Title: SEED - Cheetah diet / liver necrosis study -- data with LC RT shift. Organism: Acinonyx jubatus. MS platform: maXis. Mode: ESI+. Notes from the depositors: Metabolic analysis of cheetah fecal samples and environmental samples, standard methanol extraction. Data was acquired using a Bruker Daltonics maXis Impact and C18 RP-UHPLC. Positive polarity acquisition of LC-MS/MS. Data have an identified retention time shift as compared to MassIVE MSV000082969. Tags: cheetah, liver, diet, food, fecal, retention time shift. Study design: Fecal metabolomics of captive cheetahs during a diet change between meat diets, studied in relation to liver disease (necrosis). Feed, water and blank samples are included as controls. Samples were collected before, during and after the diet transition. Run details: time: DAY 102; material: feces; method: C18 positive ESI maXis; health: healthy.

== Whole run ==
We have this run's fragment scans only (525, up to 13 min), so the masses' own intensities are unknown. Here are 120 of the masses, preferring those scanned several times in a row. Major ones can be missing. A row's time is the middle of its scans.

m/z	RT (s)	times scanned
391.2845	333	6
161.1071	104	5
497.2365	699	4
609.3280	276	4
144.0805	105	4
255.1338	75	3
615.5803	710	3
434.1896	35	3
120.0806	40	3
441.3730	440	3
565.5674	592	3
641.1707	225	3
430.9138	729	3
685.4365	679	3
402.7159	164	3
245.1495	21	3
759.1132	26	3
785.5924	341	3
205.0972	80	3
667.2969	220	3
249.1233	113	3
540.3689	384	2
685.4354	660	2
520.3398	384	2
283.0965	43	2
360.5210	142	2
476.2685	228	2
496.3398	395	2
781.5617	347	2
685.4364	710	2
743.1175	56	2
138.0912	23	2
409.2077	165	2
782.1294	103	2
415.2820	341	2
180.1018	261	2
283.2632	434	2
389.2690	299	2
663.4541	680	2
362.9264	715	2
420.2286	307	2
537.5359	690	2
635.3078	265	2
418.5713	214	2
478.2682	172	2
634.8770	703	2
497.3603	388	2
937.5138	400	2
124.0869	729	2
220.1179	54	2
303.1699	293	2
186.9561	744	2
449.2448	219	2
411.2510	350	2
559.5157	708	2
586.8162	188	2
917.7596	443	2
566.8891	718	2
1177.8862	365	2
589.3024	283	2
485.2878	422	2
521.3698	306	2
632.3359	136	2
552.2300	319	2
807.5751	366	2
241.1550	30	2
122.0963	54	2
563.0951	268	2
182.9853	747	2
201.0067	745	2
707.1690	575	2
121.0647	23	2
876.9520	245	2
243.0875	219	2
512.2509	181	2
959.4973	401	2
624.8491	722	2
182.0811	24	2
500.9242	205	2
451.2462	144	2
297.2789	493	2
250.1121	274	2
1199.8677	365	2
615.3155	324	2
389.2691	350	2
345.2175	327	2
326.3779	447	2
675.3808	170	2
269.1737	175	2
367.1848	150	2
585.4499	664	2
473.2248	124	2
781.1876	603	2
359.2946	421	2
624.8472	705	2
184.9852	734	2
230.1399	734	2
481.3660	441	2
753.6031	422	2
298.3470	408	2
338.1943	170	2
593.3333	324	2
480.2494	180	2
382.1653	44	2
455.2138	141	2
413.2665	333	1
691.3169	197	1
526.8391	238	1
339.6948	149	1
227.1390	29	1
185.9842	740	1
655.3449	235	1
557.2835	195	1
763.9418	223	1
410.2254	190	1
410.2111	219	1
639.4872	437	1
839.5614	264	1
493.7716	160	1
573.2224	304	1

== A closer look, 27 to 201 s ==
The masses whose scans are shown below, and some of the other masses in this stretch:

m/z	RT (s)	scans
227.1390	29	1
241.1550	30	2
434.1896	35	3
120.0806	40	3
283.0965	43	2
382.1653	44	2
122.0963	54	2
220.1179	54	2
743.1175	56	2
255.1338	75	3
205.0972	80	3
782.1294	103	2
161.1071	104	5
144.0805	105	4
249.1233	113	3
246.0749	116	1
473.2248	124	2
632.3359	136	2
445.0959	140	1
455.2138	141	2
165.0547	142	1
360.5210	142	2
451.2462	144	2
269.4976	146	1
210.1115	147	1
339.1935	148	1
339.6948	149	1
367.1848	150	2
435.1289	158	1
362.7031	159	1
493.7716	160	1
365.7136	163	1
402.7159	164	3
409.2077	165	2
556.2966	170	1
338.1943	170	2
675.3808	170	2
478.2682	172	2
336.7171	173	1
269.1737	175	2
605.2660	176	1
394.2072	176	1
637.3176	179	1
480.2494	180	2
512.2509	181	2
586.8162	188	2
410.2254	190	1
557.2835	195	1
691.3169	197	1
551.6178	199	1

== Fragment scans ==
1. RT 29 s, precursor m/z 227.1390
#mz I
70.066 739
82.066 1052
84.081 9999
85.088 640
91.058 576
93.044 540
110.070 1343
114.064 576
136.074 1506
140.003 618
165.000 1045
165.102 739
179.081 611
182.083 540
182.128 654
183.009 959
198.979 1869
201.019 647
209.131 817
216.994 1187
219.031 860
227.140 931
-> Composition C11H19N2O3+; not identified further. (p = 0.92).
Peaks:
- 70.066 = C4H8N+
- 82.066 = C5H8N+
- 84.081 = C5H10N+
- 93.044 = C5H5N2+
- 165.102 = C9H13N2O+ (loss of C2H6O2)
- 179.081 = C9H11N2O2+
- 227.140 = C11H19N2O3+ (precursor)

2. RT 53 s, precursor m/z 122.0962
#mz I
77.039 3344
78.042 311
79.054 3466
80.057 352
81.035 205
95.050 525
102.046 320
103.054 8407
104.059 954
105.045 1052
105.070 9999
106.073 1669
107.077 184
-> Composition C8H12N+; not identified further. May be an in-source fragment. (p = 1.00).
Peaks:
- 77.039 = C6H5+ (loss of C2H7N)
- 79.054 = C6H7+ (loss of C2H5N)
- 105.070 = C8H9+ (loss of NH3)

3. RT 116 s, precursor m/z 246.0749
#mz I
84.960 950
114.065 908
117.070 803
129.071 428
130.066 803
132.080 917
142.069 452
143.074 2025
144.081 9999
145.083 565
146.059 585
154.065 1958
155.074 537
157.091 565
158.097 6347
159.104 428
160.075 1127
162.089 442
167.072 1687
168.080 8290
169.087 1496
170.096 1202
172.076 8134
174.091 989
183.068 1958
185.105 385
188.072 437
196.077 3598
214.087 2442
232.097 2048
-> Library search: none. No formula scored well. Precursor loses C3H2O3 to 160.075. By mass alone: 170.096 C12H12N+, 144.081 C10H10N+, 132.080 C9H10N+, 130.066 C9H8N+, 117.070 C9H9+.

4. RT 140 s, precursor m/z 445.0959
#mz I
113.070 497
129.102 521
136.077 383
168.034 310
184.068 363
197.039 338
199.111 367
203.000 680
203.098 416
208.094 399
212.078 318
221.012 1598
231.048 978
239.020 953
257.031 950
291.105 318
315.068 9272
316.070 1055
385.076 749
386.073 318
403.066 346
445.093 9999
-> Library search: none. No formula scored well.

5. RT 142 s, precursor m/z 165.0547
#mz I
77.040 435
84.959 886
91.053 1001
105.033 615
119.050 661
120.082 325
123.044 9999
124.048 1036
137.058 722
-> Ion formula probably C9H9O3+. The call may need more than this one scan. (p = 0.76).
Peaks:
- 105.033 = C7H5O+ (loss of C2H4O2)
- 119.050 = C8H7O+ (loss of CH2O2)
- 123.044 = C7H7O2+ (loss of C2H2O)

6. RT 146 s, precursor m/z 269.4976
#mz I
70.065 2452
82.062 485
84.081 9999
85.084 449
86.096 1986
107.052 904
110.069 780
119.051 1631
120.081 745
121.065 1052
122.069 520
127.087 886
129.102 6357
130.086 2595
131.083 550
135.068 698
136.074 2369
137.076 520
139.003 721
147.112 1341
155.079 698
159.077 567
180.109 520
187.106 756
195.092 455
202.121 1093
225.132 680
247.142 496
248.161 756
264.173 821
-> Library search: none. No formula scored well.

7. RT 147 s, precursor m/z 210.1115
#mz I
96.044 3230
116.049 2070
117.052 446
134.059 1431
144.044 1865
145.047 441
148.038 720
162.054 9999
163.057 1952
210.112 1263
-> Composition C11H16NO3+; not identified further. (p = 0.99).
Peaks:
- 96.044 = C5H6NO+
- 116.049 = C8H6N+
- 134.059 = C8H8NO+ (loss of C3H8O2)
- 144.044 = C9H6NO+
- 148.038 = C8H6NO2+
- 162.054 = C9H8NO2+
- 210.112 = C11H16NO3+ (precursor)

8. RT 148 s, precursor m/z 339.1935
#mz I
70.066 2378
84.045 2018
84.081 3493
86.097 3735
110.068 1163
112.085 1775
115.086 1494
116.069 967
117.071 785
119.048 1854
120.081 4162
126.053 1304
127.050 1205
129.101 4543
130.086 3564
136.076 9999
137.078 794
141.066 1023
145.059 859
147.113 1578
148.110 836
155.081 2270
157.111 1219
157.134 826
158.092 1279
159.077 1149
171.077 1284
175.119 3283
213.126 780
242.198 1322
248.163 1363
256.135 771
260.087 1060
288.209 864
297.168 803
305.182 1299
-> Ion formula probably C17H27N2O5+. (p = 0.63).
Peaks:
- 70.066 = C4H8N+
- 84.045 = C4H6NO+
- 84.081 = C5H10N+
- 86.097 = C5H12N+
- 115.086 = C5H11N2O+
- 117.071 = C9H9+
- 119.048 = C8H7O+
- 120.081 = C8H10N+
- 127.050 = C5H7N2O2+
- 129.101 = C6H13N2O+
- 130.086 = C6H12NO2+
- 136.076 = C8H10NO+
- 141.066 = C6H9N2O2+
- 147.113 = C6H15N2O2+
- 155.081 = C7H11N2O2+
- 157.134 = C8H17N2O+
- 159.077 = C6H11N2O3+
- 171.077 = C7H11N2O3+

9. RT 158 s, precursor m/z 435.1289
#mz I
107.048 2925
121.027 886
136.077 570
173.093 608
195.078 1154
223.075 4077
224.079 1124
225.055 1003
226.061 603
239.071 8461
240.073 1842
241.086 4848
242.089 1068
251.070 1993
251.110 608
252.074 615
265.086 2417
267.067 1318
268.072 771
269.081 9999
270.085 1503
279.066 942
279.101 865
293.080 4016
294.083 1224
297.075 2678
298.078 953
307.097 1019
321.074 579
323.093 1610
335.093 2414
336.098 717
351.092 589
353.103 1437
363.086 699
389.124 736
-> Ion C21H23O10+, likely [M+H]+ of C21H22O10; structure open. (p = 0.98).
Peaks:
- 107.048 = C7H7O+
- 223.075 = C15H11O2+
- 225.055 = C14H9O3+
- 239.071 = C15H11O3+
- 241.086 = C15H13O3+
- 251.070 = C16H11O3+
- 265.086 = C17H13O3+
- 269.081 = C16H13O4+
- 279.101 = C18H15O3+
- 293.080 = C18H13O4+
- 297.075 = C17H13O5+
- 307.097 = C19H15O4+
- 353.103 = C20H17O6+
- 363.086 = C21H15O6+
Chance of each structure for C21H22O10 [M+H]+:
- 0.24 O=C1c2ccc(O)c(C3OC(CO)C(O)C(O)C3O)c2OC1(O)Cc1ccc(O)cc1
- 0.76 not listed

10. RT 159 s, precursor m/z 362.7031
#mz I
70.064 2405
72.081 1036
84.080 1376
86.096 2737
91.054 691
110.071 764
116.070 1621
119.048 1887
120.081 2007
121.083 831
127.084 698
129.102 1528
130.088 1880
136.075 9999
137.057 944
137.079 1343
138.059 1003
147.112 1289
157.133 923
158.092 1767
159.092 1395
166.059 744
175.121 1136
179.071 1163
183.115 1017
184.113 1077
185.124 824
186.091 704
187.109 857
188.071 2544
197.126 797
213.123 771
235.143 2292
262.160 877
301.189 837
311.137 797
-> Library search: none. No formula scored well. By mass alone: 159.092 C10H11N2+, 158.092 C6H12N3O2+, 157.133 C8H17N2O+, 147.112 C6H15N2O2+, 129.102 C6H13N2O+, 120.081 C8H10N+, 116.070 C5H10NO2+, 110.071 C5H8N3+, 91.054 C7H7+, 86.096 C5H12N+, 84.080 C5H10N+, 72.081 C4H10N+. Often a marker: 120.081 (phenylalanine immonium), 86.096 (leucine or isoleucine immonium); isomers are possible.

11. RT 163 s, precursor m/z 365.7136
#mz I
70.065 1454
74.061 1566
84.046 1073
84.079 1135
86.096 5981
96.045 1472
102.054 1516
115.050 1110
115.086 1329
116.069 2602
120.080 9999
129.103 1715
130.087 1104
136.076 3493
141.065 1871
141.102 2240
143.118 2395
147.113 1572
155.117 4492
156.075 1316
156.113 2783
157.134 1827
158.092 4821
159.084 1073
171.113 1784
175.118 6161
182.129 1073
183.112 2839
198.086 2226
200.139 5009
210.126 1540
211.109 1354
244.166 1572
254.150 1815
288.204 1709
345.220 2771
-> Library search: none. No formula scored well. By mass alone: 158.092 C6H12N3O2+, 157.134 C8H17N2O+, 156.113 C7H14N3O+, 155.117 C8H15N2O+, 147.113 C6H15N2O2+, 143.118 C7H15N2O+, 141.065 C6H9N2O2+, 136.076 C8H10NO+, 120.080 C8H10N+, 115.086 C5H11N2O+, 115.050 C4H7N2O2+, 102.054 C4H8NO2+, 96.045 C5H6NO+, 86.096 C5H12N+, 74.061 C3H8NO+, 70.065 C4H8N+. Often a marker: 136.076 (tyrosine immonium), 120.080 (phenylalanine immonium), 86.096 (leucine or isoleucine immonium); isomers are possible.

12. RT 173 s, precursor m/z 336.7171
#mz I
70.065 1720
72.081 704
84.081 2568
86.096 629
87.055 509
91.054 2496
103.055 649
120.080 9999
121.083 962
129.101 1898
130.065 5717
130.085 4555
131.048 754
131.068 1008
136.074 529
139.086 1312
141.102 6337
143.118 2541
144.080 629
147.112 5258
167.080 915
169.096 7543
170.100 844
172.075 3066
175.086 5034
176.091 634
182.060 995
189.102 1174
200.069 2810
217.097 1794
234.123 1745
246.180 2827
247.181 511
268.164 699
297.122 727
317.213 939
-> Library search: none. No formula scored well. By mass alone: 130.065 C9H8N+, 120.080 C8H10N+, 91.054 C7H7+, 87.055 C3H7N2O+, 86.096 C5H12N+, 84.081 C5H10N+, 72.081 C4H10N+, 70.065 C4H8N+. Often a marker: 130.065 (indole methylene), 120.080 (phenylalanine immonium), 91.054 (benzyl or tropylium); isomers are possible.

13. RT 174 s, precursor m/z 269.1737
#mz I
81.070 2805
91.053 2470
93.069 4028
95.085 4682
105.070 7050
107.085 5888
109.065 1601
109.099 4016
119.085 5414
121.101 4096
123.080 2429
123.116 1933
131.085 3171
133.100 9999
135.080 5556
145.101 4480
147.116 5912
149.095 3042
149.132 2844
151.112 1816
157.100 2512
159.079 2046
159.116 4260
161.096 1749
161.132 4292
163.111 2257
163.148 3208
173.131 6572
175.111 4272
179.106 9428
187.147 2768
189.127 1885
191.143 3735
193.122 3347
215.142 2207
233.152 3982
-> Composition C15H25O4+; not identified further. (p = 1.00). Likely class: Prenol lipids.
Peaks:
- 81.070 = C6H9+
- 91.053 = C7H7+
- 93.069 = C7H9+
- 95.085 = C7H11+
- 105.070 = C8H9+
- 107.085 = C8H11+
- 109.065 = C7H9O+
- 119.085 = C9H11+
- 121.101 = C9H13+
- 123.080 = C8H11O+
- 123.116 = C9H15+
- 131.085 = C10H11+
- 133.100 = C10H13+
- 135.080 = C9H11O+
- 145.101 = C11H13+
- 147.116 = C11H15+
- 149.095 = C10H13O+
- 149.132 = C11H17+
- 151.112 = C10H15O+
- 157.100 = C12H13+
- 159.116 = C12H15+
- 161.132 = C12H17+
- 163.111 = C11H15O+
- 163.148 = C12H19+
- 173.131 = C13H17+
- 175.111 = C12H15O+
- 179.106 = C11H15O2+ (loss of C4H10O2)
- 187.147 = C14H19+
- 189.127 = C13H17O+
- 191.143 = C13H19O+ (loss of C2H6O3)
- 193.122 = C12H17O2+ (loss of C3H8O2)
- 233.152 = C15H21O2+ (loss of 2 H2O)
Chance of each structure for C15H24O4 [M+H]+:
- 0.06 Deoxydihydro-artemisinin, CC1CCC2C(C)C(O)OC3OC4(C)CCC1C32O4
- 0.04 CC1CCC2C(C)COC3OC4(C)CCC1C32OO4
- 0.90 not listed

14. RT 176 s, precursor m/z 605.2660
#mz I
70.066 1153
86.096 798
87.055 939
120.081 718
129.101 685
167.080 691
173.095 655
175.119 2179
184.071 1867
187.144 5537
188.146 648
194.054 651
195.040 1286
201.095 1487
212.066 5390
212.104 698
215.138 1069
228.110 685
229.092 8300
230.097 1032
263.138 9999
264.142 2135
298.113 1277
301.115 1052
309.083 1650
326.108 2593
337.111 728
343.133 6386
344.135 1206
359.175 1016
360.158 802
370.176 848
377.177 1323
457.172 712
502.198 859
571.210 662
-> Ion C26H37N8O9+, likely [M+H]+ of C26H36N8O9; structure open. (p = 0.90). Likely class: Polypeptides.
Peaks:
- 70.066 = C4H8N+
- 86.096 = C5H12N+
- 87.055 = C3H7N2O+
- 120.081 = C8H10N+
- 129.101 = C6H13N2O+
- 173.095 = C12H13O+
- 175.119 = C6H15N4O2+
- 184.071 = C7H10N3O3+
- 187.144 = C9H19N2O2+
- 195.040 = C8H7N2O4+
- 212.066 = C8H10N3O4+
- 326.108 = C12H16N5O6+
- 337.111 = C9H17N6O8+
- 370.176 = C20H24N3O4+
Chance of each structure for C26H36N8O9 [M+H]+:
- 0.23 NC(=O)CC(N)C(=O)NC(CC(N)=O)C(=O)NC(CC(N)=O)C(=O)N1CCCC1C(=O)NC(Cc1ccccc1)C(=O)O (in silico)
- 0.77 not listed

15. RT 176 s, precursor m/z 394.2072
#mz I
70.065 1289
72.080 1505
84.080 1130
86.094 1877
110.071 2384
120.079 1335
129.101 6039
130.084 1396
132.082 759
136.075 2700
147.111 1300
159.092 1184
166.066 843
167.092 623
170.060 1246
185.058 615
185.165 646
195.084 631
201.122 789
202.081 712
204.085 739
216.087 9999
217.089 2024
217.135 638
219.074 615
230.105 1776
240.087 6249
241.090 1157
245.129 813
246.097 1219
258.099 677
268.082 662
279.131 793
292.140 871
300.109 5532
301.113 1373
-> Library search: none. No formula scored well. By mass alone: 159.092 C10H11N2+, 110.071 C5H8N3+, 84.080 C5H10N+, 70.065 C4H8N+. Often a marker: 110.071 (histidine immonium); isomers are possible.

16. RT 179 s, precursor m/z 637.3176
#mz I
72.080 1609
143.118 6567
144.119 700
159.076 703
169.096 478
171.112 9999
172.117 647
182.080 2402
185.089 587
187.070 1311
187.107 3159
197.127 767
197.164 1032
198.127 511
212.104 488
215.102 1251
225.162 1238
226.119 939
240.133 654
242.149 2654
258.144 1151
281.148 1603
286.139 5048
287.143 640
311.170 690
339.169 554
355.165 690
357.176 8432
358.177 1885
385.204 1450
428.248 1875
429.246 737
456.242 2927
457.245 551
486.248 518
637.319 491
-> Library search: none. No formula scored well. By mass alone: 159.076 C6H11N2O3+, 143.118 C7H15N2O+.

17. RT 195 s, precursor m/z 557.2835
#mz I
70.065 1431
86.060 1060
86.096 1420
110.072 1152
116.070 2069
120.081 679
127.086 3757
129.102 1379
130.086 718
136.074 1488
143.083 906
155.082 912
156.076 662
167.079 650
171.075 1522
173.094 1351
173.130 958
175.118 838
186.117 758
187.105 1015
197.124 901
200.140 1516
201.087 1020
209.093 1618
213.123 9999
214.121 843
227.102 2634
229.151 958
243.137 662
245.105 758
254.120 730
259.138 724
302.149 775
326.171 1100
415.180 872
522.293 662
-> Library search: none. No formula scored well. By mass alone: 156.076 C6H10N3O2+, 130.086 C6H12NO2+, 129.102 C6H13N2O+, 120.081 C8H10N+, 86.096 C5H12N+, 86.060 C4H8NO+, 70.065 C4H8N+.

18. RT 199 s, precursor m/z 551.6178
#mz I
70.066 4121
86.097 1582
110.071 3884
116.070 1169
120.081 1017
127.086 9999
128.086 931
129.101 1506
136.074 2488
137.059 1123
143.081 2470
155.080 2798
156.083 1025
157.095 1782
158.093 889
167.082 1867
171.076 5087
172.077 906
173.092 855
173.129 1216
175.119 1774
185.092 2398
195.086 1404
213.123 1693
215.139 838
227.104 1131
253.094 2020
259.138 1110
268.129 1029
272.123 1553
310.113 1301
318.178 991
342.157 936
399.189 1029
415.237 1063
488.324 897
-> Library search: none. No formula scored well. By mass alone: 173.092 C7H13N2O3+, 171.076 C7H11N2O3+, 167.082 C8H11N2O2+, 143.081 C6H11N2O2+, 127.086 C6H11N2O+, 120.081 C8H10N+, 116.070 C5H10NO2+, 110.071 C5H8N3+, 86.097 C5H12N+, 70.066 C4H8N+. Often a marker: 110.071 (histidine immonium), 86.097 (leucine or isoleucine immonium), 70.066 (proline immonium); isomers are possible.

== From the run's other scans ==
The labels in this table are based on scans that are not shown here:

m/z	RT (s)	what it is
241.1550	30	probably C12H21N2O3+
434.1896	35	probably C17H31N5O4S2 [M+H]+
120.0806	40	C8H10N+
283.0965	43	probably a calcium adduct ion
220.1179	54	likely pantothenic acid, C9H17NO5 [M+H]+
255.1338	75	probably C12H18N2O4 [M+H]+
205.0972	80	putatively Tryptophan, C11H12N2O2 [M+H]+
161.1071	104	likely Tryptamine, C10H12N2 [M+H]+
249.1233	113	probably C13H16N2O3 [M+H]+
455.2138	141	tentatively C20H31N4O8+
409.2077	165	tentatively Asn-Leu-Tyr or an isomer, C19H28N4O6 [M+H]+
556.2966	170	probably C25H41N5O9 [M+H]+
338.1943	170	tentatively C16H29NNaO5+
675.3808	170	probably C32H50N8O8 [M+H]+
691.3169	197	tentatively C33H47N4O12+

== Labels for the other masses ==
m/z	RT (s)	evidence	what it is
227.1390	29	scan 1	C11H19N2O3+
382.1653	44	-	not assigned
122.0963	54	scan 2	C8H12N+
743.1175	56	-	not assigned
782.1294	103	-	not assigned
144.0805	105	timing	probably [M+H-NH3]+ of the molecule that gives 161.1071 (likely Tryptamine)
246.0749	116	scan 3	not assigned
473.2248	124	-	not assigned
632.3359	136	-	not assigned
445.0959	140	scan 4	not assigned
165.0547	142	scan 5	tentatively C9H9O3+
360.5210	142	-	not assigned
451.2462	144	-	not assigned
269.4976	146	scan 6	not assigned
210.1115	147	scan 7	C11H16NO3+
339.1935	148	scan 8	tentatively C17H27N2O5+
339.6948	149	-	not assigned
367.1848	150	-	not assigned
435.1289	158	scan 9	probably C21H22O10 [M+H]+
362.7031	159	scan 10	not assigned
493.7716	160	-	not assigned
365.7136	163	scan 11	not assigned
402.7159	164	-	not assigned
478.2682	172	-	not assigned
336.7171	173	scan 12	not assigned
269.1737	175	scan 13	C15H25O4+
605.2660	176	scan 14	probably C26H36N8O9 [M+H]+
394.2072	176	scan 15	not assigned
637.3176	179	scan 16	not assigned
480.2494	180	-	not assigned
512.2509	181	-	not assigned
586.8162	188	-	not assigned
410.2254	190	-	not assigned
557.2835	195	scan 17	not assigned
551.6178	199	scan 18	not assigned

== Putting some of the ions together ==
- At 104 s, 2 masses probably come from one molecule, likely Tryptamine (C10H12N2): 161.1071 [M+H]+ and 144.0805 [M+H-NH3]+.